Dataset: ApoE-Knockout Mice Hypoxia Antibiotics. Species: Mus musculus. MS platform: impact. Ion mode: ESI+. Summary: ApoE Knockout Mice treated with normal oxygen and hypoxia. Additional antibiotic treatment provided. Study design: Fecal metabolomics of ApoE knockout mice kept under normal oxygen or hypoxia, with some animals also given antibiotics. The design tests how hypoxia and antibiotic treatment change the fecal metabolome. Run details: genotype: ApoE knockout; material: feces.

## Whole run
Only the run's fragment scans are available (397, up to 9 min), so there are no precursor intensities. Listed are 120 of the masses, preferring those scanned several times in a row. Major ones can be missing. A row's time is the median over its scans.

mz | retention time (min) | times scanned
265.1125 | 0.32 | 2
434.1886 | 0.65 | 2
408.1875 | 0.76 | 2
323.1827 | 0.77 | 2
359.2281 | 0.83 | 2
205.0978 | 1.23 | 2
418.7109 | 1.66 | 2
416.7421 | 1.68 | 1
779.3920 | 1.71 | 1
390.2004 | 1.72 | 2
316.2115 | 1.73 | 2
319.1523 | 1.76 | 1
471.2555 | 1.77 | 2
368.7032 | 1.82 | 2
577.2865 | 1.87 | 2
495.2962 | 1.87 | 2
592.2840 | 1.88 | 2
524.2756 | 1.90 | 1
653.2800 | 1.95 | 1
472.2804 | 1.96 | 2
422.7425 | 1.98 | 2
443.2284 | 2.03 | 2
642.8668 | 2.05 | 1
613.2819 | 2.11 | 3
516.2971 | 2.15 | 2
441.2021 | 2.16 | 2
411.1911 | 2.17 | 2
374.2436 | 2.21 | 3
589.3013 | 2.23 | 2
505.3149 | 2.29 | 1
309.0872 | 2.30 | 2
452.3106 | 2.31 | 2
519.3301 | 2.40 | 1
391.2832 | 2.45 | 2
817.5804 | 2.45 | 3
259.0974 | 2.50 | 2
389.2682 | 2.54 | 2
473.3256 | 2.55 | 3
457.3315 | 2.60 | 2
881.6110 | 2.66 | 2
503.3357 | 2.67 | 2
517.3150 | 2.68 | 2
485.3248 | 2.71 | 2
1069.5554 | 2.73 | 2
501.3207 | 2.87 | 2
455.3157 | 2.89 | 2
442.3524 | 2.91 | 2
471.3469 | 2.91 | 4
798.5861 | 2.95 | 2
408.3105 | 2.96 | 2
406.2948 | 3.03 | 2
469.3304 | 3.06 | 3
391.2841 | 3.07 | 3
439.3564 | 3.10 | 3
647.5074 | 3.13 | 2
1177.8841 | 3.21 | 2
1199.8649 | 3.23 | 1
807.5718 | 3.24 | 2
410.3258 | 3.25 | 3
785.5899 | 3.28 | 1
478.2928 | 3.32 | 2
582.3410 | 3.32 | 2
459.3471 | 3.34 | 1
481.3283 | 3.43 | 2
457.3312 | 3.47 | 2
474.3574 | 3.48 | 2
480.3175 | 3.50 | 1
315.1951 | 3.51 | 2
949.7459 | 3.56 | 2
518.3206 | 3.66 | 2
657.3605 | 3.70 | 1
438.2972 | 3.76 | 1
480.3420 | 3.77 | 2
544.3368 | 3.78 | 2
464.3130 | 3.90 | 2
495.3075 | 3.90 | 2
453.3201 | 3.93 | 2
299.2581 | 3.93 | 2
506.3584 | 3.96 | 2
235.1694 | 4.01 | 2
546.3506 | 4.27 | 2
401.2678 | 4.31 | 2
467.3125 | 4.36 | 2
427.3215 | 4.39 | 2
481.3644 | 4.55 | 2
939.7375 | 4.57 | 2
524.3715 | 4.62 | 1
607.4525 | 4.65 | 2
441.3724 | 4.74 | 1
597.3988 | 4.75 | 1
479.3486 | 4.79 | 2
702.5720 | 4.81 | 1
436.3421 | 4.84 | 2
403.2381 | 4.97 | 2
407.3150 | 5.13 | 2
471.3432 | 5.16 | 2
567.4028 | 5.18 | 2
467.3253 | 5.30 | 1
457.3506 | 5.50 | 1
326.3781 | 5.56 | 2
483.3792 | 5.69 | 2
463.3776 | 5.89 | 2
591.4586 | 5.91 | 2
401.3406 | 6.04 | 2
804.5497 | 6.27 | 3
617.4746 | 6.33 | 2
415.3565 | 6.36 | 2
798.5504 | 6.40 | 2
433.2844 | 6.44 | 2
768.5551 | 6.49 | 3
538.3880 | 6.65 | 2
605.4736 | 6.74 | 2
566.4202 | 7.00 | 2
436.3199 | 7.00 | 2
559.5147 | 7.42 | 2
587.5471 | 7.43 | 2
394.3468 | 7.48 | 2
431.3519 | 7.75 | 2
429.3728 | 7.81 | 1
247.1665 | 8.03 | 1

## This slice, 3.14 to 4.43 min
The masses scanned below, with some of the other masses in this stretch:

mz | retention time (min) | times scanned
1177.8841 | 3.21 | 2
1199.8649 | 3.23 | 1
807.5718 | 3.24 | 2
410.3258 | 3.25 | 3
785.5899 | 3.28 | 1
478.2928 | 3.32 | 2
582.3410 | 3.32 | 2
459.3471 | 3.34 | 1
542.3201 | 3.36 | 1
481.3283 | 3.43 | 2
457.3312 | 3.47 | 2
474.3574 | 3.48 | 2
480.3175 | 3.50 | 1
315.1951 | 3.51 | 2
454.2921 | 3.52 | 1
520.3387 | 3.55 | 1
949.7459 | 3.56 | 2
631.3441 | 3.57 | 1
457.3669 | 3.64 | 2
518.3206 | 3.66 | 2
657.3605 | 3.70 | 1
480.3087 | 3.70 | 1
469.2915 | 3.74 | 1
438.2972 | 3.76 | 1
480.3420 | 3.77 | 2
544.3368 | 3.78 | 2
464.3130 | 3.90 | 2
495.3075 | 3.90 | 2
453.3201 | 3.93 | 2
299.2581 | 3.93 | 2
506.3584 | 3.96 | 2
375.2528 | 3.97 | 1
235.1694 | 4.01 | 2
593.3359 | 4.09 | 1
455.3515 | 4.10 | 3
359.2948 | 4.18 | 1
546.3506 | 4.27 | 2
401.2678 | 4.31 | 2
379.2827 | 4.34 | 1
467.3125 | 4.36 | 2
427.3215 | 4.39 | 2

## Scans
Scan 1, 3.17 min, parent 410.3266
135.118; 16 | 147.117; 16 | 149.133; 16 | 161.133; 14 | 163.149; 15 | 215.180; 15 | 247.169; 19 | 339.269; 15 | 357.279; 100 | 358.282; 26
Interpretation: C24H40O4, [M+NH4]+: Deoxycholic acid or an isomer (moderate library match). C1CC2(C)C(CCC3C2CC(O)C2(C)C(C(C)CCC(=O)O)CCC32)CC1O Alternative with the same formula: ChenoDeoxyCholic acid (CC(CCC(=O)O)C1CCC2C3C(O)CC4CC(O)CCC4(C)C3CCC12C). Belongs to Lipids and lipid-like molecules > Steroids and steroid derivatives.
Annotated peaks:
- 135.118: C10H15+
- 147.117: C11H15+
- 149.133: C11H17+
- 161.133: C12H17+
- 163.149: C12H19+
- 215.180: C16H23+
- 339.269: C24H35O+
- 357.279: C24H37O2+ (loss of 2 H2O + NH3)

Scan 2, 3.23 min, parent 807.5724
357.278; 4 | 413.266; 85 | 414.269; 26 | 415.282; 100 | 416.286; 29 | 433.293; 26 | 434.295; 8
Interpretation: Appears at about the same time as scan 1, and the two masses fit one molecule, C24H40O4, as [M+NH4]+ there and [2M+Na]+ here. So this ion is probably C48H80NaO8+.

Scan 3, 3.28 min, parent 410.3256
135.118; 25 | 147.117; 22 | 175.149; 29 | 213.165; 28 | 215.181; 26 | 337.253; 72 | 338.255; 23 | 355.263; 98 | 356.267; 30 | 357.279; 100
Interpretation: [M+NH4]+ of C24H40O4; probably Deoxycholic acid, CC(CCC(=O)O)C1CCC2C3CCC4CC(O)CCC4(C)C3CC(O)C12C or a near isomer. (p = 0.89). Likely class: Steroids and steroid derivatives.
Possible structures for C24H40O4 [M+NH4]+ (probability):
- Deoxycholic acid, CC(CCC(=O)O)C1CCC2C3CCC4CC(O)CCC4(C)C3CC(O)C12C 15%
- Hyodeoxycholic acid, CC(CCC(=O)O)C1CCC2C3CC(O)C4CC(O)CCC4(C)C3CCC12C 11%
- ChenoDeoxyCholic acid, CC(CCC(=O)O)C1CCC2C3C(O)CC4CC(O)CCC4(C)C3CCC12C 7%
- CC1CCC2(C)C(C1)CC(O)C1C3CCC(C(C)CCC(=O)O)C3C(O)CC12 6%
- CC(CCC(=O)O)C1CCC2C3CCC4CC(O)CCC4(C)C3C(O)CC12C 4%
- not listed 57%
Annotated peaks:
- 135.118: C10H15+
- 147.117: C11H15+
- 175.149: C13H19+
- 213.165: C16H21+
- 215.181: C16H23+
- 357.279: C24H37O2+ (loss of 2 H2O + NH3)

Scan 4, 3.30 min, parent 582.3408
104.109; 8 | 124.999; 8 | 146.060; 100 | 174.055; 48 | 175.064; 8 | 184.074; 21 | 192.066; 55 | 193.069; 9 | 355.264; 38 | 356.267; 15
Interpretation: Likely formula C34H47NO7 ([M+H]+, ion C34H48NO7+). A better scan would help confirm this. (p = 0.85).
Possible structures for C34H47NO7 [M+H]+ (probability):
- CC(CCC(=O)O)C1CCC2C3C(O)CC4CC(OC(=O)CC5C(=O)Nc6ccccc65)CCC4(C)C3CC(O)C12C (in silico) 15%
- not listed 85%
Annotated peaks:
- 104.109: C5H14NO+
- 146.060: C9H8NO+
- 174.055: C10H8NO2+
- 192.066: C10H10NO3+
- 355.264: C24H35O2+

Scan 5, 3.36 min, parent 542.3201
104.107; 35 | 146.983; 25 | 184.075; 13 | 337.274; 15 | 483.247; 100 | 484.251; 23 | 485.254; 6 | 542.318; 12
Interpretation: Likely formula C26H50NO7P ([M+Na]+, ion C26H50NNaO7P+). (p = 0.97). Likely class: Glycerophospholipids.
Annotated peaks:
- 104.107: C5H14NO+
- 146.983: C2H5NaO4P+
- 483.247: C23H41NaO7P+ (loss of C3H9N)

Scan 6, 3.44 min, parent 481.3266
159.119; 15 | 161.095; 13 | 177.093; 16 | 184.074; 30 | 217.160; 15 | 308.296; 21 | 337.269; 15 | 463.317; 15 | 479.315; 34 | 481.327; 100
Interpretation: Precursor loses H2O to 463.317. No confident formula. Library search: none.

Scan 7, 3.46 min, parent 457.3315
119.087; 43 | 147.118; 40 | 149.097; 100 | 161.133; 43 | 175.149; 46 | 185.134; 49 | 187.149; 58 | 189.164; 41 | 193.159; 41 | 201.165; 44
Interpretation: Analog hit: Betulonic acid | C=C(C)C1CCC2(C(=O)O)CCC3(C)C(CCC4C5(C)CCC(=O)C(C)(C)C5CCC43C)C12 | [M+H]+ | delta +1.9793 | +O -CH2. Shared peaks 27, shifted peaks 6. That gives C29H44O4 ([M+H]+). The link is tentative.
Annotated peaks:
- 119.087: C9H11+
- 147.118: C11H15+
- 149.097: C10H13O+
- 161.133: C12H17+
- 175.149: C13H19+
- 185.134: C14H17+
- 187.149: C14H19+
- 189.164: C14H21+
- 193.159: C13H21O+
- 201.165: C15H21+

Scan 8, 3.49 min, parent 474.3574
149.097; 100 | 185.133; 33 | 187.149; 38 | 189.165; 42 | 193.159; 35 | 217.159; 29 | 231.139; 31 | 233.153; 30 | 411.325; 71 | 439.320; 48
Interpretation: Elutes with scan 7, and together they fit one molecule, C29H44O4, as [M+H]+ there and [M+NH4]+ here. That would make the ion C29H48NO4+.
Possible structures for C29H44O4 [M+NH4]+ (probability):
- CC(C)=CCCC1=C2C(CC3(C)C2CC(O)C2C4(C)CCC(O)C(C)C4CCC23C)OC1=O 6%
- 30-Norhederagenin, C=C1CCC2(C(=O)O)CCC3(C)C(=CCC4C5(C)CCC(O)C(C)(CO)C5CCC43C)C2C1 3%
- CC1CCCC2(C(=O)O)CCC3(C)C(=CCC4C5(C)CC(=O)C(O)C(C)(C)C5CCC43C)C12 3%
- not listed 88%
Annotated peaks:
- 149.097: C10H13O+
- 185.133: C14H17+
- 187.149: C14H19+
- 189.165: C14H21+
- 193.159: C13H21O+
- 217.159: C15H21O+
- 231.139: C15H19O2+
- 233.153: C15H21O2+
- 411.325: C28H43O2+ (loss of CH5NO2)
- 439.320: C29H43O3+ (loss of H2O + NH3)

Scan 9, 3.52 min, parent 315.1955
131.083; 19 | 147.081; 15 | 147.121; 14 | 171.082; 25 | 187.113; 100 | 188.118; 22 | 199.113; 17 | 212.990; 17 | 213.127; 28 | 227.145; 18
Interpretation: Level 3: C20H26O3 | [M+H]+ | 1,4a-dimethyl-9-oxo-7-propan-2-yl-3,4,10,10a-tetrahydro-2H-phenanthrene-1-carboxylic acid or isomer | CC(C)c1ccc2c(c1)C(=O)CC1C(C)(C(=O)O)CCCC21C. Class: Prenol lipids.
Annotated peaks:
- 147.081: C10H11O+
- 171.082: C12H11O+
- 187.113: C13H15O+
- 199.113: C14H15O+
- 213.127: C15H17O+
- 227.145: C16H19O+ (loss of C4H8O2)

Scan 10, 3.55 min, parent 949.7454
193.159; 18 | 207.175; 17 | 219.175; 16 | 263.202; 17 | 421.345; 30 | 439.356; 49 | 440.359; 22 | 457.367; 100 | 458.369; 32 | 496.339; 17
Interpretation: Best ion formula, uncertain: C60H101O8+. (p = 0.75).
Annotated peaks:
- 193.159: C13H21O+
- 207.175: C14H23O+
- 219.175: C15H23O+
- 263.202: C17H27O2+
- 421.345: C30H45O+
- 439.356: C30H47O2+
- 457.367: C30H49O3+

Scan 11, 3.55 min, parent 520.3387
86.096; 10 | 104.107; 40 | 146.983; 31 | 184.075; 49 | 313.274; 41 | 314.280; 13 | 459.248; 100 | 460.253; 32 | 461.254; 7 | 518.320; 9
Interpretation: Ion formula C26H51NO7P+; adduct and structure open. Much of the strong signal is not assigned to this ion.

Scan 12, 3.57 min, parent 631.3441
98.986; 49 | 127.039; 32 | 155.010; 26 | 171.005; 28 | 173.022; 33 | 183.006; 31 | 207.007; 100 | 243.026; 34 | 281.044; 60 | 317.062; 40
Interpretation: Ranked ion formulas (unconfirmed): C28H56O13P+, score 0.27; C33H52NaO10+, score 0.12. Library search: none.

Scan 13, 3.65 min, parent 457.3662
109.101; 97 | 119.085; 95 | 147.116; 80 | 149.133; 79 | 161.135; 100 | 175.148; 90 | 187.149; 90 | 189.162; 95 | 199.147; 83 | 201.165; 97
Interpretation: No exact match. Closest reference: Soyaspongenol C, CC1(C)C=CC2(C)CCC3(C)C(=CCC4C5(C)CCC(O)C(C)(CO)C5CCC43C)C2C1 ([M+H]+ 441.3727), shifted by +15.9949 (+O). (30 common, 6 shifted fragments) That gives C30H48O3 ([M+H]+). Most simply an extra oxygen (hydroxylated or oxidized form), position undetermined. Treat the relationship as a lead only.
Annotated peaks:
- 109.101: C8H13+
- 119.085: C9H11+
- 147.116: C11H15+
- 149.133: C11H17+
- 161.135: C12H17+
- 175.148: C13H19+
- 187.149: C14H19+
- 189.162: C14H21+
- 199.147: C15H19+
- 201.165: C15H21+

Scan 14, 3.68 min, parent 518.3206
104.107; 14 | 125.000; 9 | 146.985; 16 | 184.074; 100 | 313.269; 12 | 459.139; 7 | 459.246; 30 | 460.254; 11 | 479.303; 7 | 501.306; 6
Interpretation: Ion formula C24H50NNaO7P+; adduct and structure open. (p = 1.00). Likely class: Glycerophospholipids.
Annotated peaks:
- 104.107: C5H14NO+
- 146.985: C4H4O4P+
- 459.246: C21H41NaO7P+ (loss of C3H9N)

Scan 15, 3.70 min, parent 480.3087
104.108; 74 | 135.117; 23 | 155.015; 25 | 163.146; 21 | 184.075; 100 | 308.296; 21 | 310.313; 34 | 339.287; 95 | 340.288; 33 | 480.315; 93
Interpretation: Best ion formula, uncertain: C23H47NO7P+. (p = 0.89). Likely class: Glycerophospholipids.
Annotated peaks:
- 104.108: C5H14NO+
- 135.117: C10H15+
- 308.296: C20H38NO+
- 310.313: C20H40NO+
- 339.287: C21H39O3+
- 480.315: C23H47NO7P+ (precursor)

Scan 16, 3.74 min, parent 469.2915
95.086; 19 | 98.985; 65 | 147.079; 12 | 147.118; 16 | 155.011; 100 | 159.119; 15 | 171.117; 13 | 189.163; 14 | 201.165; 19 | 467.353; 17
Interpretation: A weak lead: LPG O-16:1, C22H45O8P, [M+H]+. A better scan would help confirm this. (p = 0.59).
Annotated peaks:
- 95.086: C7H11+
- 98.985: H4O4P+
- 147.079: C10H11O+
- 147.118: C11H15+
- 155.011: C3H8O5P+
- 159.119: C12H15+
- 171.117: C13H15+
- 189.163: C14H21+
- 201.165: C15H21+

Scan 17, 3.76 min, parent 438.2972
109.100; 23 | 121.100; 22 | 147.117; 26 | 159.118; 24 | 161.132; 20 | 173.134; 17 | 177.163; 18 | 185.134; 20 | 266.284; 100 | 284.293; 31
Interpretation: A weak lead: LPE O-16:1, C21H44NO6P, [M+H]+. A better scan would help confirm this. (p = 0.69).
Annotated peaks:
- 109.100: C8H13+
- 121.100: C9H13+
- 147.117: C11H15+
- 159.118: C12H15+
- 161.132: C12H17+
- 173.134: C13H17+
- 177.163: C13H21+
- 185.134: C14H17+
- 266.284: C18H36N+
- 284.293: C18H38NO+

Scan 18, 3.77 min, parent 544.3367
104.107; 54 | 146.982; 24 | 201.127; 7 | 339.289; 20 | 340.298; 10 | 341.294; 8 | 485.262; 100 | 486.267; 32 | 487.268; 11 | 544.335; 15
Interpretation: Best ion formula, uncertain: C26H52NNaO7P+. (p = 0.59). Likely class: Glycerophospholipids.
Annotated peaks:
- 104.107: C5H14NO+
- 146.982: C2H5NaO4P+
- 485.262: C23H43NaO7P+ (loss of C3H9N)
- 544.335: C26H52NNaO7P+ (precursor)

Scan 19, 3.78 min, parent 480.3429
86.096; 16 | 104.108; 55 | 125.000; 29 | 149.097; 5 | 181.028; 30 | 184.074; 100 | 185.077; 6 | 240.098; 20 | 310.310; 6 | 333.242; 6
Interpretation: Likely formula C24H50NO6P ([M+H]+, ion C24H51NO6P+). (p = 0.96). Likely class: Glycerophospholipids.
Annotated peaks:
- 86.096: C5H12N+
- 104.108: C5H14NO+
- 125.000: C2H6O4P+
- 149.097: C10H13O+
- 184.074: C5H15NO4P+
- 240.098: C8H19NO5P+
- 310.310: C20H40NO+
- 333.242: C21H33O3+

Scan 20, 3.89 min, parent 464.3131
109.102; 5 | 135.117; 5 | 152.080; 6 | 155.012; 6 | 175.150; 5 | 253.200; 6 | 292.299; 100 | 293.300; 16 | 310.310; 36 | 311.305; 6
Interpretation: Likely formula C23H46NO6P ([M+H]+, ion C23H47NO6P+). (p = 0.80). Likely class: Glycerophospholipids.
Annotated peaks:
- 109.102: C8H13+
- 135.117: C10H15+
- 175.150: C13H19+
- 292.299: C20H38N+
- 310.310: C20H40NO+

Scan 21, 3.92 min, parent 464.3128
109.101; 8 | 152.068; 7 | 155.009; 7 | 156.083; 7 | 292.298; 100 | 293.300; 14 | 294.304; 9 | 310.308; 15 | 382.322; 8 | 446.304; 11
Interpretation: Ion formula C23H47NO6P+; adduct and structure open. (p = 0.96). Likely class: Glycerophospholipids.
Annotated peaks:
- 109.101: C8H13+
- 155.009: C3H8O5P+
- 292.298: C20H38N+
- 310.308: C20H40NO+
- 446.304: C23H45NO5P+ (loss of H2O)

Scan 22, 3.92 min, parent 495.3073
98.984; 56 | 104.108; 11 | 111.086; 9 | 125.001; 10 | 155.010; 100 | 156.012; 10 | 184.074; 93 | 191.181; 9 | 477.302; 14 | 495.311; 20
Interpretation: Precursor loses H2O to 477.302. Fragments with one fitting formula: 104.108 C5H14NO+. No confident formula. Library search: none.

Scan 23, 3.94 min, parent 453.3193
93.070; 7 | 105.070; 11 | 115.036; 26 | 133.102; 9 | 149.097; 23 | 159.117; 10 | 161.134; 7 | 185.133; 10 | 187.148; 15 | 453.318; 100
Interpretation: No confident formula. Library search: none.

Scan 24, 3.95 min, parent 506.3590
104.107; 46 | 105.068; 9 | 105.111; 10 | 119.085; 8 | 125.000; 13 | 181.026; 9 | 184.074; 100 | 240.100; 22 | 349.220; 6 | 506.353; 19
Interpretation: Likely formula C26H52NO6P ([M+H]+, ion C26H53NO6P+). (p = 0.80). Likely class: Glycerophospholipids.
Annotated peaks:
- 104.107: C5H14NO+
- 105.068: C8H9+
- 119.085: C9H11+
- 125.000: C2H6O4P+
- 181.026: C5H10O5P+

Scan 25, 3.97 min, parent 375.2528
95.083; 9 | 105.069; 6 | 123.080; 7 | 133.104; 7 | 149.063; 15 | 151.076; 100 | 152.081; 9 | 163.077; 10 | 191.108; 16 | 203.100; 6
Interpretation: Best ion formula, uncertain: C23H35O4+. (p = 0.72).
Annotated peaks:
- 105.069: C8H9+
- 123.080: C8H11O+
- 151.076: C9H11O2+
- 163.077: C10H11O2+
- 191.108: C12H15O2+

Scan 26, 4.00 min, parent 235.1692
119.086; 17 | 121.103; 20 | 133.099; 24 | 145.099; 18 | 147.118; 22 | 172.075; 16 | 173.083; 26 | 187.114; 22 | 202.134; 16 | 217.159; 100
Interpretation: Ion formula C15H23O2+; adduct and structure open. (p = 1.00).
Annotated peaks:
- 119.086: C9H11+
- 121.103: C9H13+
- 147.118: C11H15+ (loss of C4H8O2)
- 187.114: C13H15O+
- 217.159: C15H21O+ (loss of H2O)

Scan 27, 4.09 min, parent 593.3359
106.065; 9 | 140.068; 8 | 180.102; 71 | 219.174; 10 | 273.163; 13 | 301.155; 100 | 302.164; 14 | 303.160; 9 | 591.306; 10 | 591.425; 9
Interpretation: Best ion formula, uncertain: C33H45N4O6+. (p = 0.58). Likely class: Tetrapyrroles and derivatives.
Possible structures for C33H44N4O6 [M+H]+ (probability):
- Urobilinogen, CCC1=C(C)C(Cc2[nH]c(Cc3[nH]c(CC4NC(=O)C(C)=C4CC)c(C)c3CCC(=O)O)c(CCC(=O)O)c2C)NC1=O 47%
- not listed 53%
Annotated peaks:
- 106.065: C7H8N+
- 180.102: C10H14NO2+
- 219.174: C15H23O+

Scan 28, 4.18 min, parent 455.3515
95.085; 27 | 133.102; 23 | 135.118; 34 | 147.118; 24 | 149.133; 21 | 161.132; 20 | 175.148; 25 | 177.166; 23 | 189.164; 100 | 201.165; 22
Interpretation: Ion formula C30H47O3+; adduct and structure open. (p = 1.00). Likely class: Prenol lipids.
Possible structures (probability):
- Corosolic acid, CC1CCC2(C(=O)O)CCC3(C)C(=CCC4C5(C)CC(O)C(O)C(C)(C)C5CCC43C)C2C1C as [M+H-H2O]+ 20%
- oleanonic acid, CC1(C)CCC2(C(=O)O)CCC3(C)C(=CCC4C5(C)CCC(=O)C(C)(C)C5CCC43C)C2C1 as [M+H]+ 9%
- Ursonic acid, CC1CCC2(C(=O)O)CCC3(C)C(=CCC4C5(C)CCC(=O)C(C)(C)C5CCC43C)C2C1C as [M+H]+ 7%
- Masticadienonic acid, CC(=CCCC(C)C1CCC2(C)C3=CCC4C(C)(C)C(=O)CCC4(C)C3CCC12C)C(=O)O as [M+H]+ 5%
- Katononic acid, CC1(C(=O)O)CCC2(C)CCC3(C)C(=CCC4C5(C)CCC(=O)C(C)(C)C5CCC43C)C2C1 as [M+H]+ 4%
- not listed 55%
Annotated peaks:
- 95.085: C7H11+
- 133.102: C10H13+
- 135.118: C10H15+
- 147.118: C11H15+
- 149.133: C11H17+
- 161.132: C12H17+
- 175.148: C13H19+
- 177.166: C13H21+
- 189.164: C14H21+
- 201.165: C15H21+

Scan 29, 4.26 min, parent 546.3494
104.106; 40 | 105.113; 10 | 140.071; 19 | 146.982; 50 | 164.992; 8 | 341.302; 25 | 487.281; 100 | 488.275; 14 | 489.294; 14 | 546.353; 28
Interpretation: Best ion formula, uncertain: C26H54NNaO7P+. (p = 0.84). Likely class: Glycerophospholipids.
Annotated peaks:
- 104.106: C5H14NO+
- 140.071: C7H10NO2+
- 146.982: C2H5NaO4P+
- 164.992: C2H7NaO5P+
- 487.281: C23H45NaO7P+ (loss of C3H9N)
- 488.275: C22H44NNaO7P+ (loss of C4H10)
- 489.294: C23H47NaO7P+ (loss of C3H7N)
- 546.353: C26H54NNaO7P+ (precursor)

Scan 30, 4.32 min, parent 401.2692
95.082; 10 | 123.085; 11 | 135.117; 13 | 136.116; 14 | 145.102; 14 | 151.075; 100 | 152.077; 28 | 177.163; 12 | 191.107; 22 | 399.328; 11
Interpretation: Best ion formula, uncertain: C23H38NaO4+. This ion alone may not settle the call. (p = 0.71).
Annotated peaks:
- 135.117: C10H15+
- 145.102: C11H13+
- 191.107: C12H15O2+

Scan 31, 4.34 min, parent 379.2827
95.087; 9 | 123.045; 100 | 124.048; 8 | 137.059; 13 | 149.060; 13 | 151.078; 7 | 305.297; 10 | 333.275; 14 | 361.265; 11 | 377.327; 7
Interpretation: Likely formula C23H38O4 ([M+H]+, ion C23H39O4+). (p = 0.73).
Annotated peaks:
- 95.087: C7H11+
- 123.045: C7H7O2+
- 137.059: C8H9O2+
- 149.060: C9H9O2+

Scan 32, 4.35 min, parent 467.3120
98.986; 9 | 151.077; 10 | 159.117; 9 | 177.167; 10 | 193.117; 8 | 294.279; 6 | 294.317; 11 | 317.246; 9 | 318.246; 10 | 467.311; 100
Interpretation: Best ion formula, uncertain: C28H44NaO4+. This ion alone may not settle the call.

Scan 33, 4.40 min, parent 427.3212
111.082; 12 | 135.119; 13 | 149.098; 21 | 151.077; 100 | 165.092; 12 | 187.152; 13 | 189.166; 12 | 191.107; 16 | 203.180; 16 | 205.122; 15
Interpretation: Ion formula C28H43O3+; adduct and structure open. A better scan would help confirm this. (p = 0.95).
Possible structures for C28H42O3 [M+H]+ (probability):
- 13'-Hydroxy-gamma-tocotrienol, CC(=CCCC(C)=CCCC(C)=CCCC1(C)CCc2cc(O)c(C)c(C)c2O1)CO 28%
- not listed 72%
Annotated peaks:
- 111.082: C7H11O+
- 135.119: C10H15+
- 149.098: C10H13O+
- 151.077: C9H11O2+
- 165.092: C10H13O2+
- 189.166: C14H21+
- 191.107: C12H15O2+
- 203.180: C15H23+
- 205.122: C13H17O2+

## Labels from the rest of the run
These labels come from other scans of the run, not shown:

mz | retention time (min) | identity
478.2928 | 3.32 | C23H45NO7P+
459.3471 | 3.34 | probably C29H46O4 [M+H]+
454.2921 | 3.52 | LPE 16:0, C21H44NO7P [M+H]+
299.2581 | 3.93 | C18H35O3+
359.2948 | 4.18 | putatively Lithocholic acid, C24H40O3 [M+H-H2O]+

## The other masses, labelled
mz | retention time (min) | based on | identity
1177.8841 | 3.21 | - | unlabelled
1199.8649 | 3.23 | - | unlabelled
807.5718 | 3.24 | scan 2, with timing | probably [2M+Na]+ of the molecule that gives 410.3258 (likely Deoxycholic acid or an isomer)
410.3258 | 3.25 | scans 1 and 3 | likely Deoxycholic acid or an isomer, C24H40O4 [M+NH4]+
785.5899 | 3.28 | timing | probably [2M+H]+ of the molecule that gives 410.3258 (likely Deoxycholic acid or an isomer)
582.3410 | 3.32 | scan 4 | probably C34H47NO7 [M+H]+
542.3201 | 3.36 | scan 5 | probably C26H50NO7P [M+Na]+
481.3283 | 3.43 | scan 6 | unlabelled
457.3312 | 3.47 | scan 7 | probably C29H44O4 [M+H]+
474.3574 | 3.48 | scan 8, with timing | probably [M+NH4]+ of the molecule that gives 457.3312 (C29H44O4)
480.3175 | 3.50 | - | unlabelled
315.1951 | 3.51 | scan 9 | tentatively 1,4a-dimethyl-9-oxo-7-propan-2-yl-3,4,10,10a-tetrahydro-2H-phenanthrene-1-carboxylic acid or an isomer, C20H26O3 [M+H]+
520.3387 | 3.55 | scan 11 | probably C26H51NO7P+ (the spectrum may be mixed)
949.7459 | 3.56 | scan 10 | tentatively C60H101O8+
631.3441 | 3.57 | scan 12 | unlabelled
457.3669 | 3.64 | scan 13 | probably C30H48O3 [M+H]+
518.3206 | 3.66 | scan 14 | C24H50NNaO7P+
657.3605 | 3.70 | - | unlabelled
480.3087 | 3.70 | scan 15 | tentatively C23H47NO7P+
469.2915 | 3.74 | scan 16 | tentatively LPG O-16:1, C22H45O8P [M+H]+
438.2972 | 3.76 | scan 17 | tentatively LPE O-16:1, C21H44NO6P [M+H]+
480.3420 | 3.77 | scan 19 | probably C24H50NO6P [M+H]+
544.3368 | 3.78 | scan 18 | tentatively C26H52NNaO7P+
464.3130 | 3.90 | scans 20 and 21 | probably C23H46NO6P [M+H]+
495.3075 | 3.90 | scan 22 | unlabelled
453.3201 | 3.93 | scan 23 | unlabelled
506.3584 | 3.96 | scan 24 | probably C26H52NO6P [M+H]+
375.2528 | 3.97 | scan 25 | tentatively C23H35O4+
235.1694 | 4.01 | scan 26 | C15H23O2+
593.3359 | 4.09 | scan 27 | tentatively C33H45N4O6+
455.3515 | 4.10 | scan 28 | C30H47O3+
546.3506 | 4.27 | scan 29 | tentatively C26H54NNaO7P+
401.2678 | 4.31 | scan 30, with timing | probably [M+Na]+ of the molecule that gives 379.2827 (C23H38O4)
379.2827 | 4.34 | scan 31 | probably C23H38O4 [M+H]+
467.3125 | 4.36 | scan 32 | tentatively C28H44NaO4+
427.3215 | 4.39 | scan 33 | probably C28H43O3+

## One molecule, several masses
- At 3.25 min, 3 masses probably come from one molecule, likely Deoxycholic acid or an isomer (C24H40O4): 410.3258 [M+NH4]+, 785.5899 [2M+H]+ and 807.5718 [2M+Na]+.
- At 3.47 min, 2 masses probably come from one molecule, C29H44O4: 457.3312 [M+H]+ and 474.3574 [M+NH4]+.
- At 4.34 min, 2 masses probably come from one molecule, C23H38O4: 379.2827 [M+H]+ and 401.2678 [M+Na]+.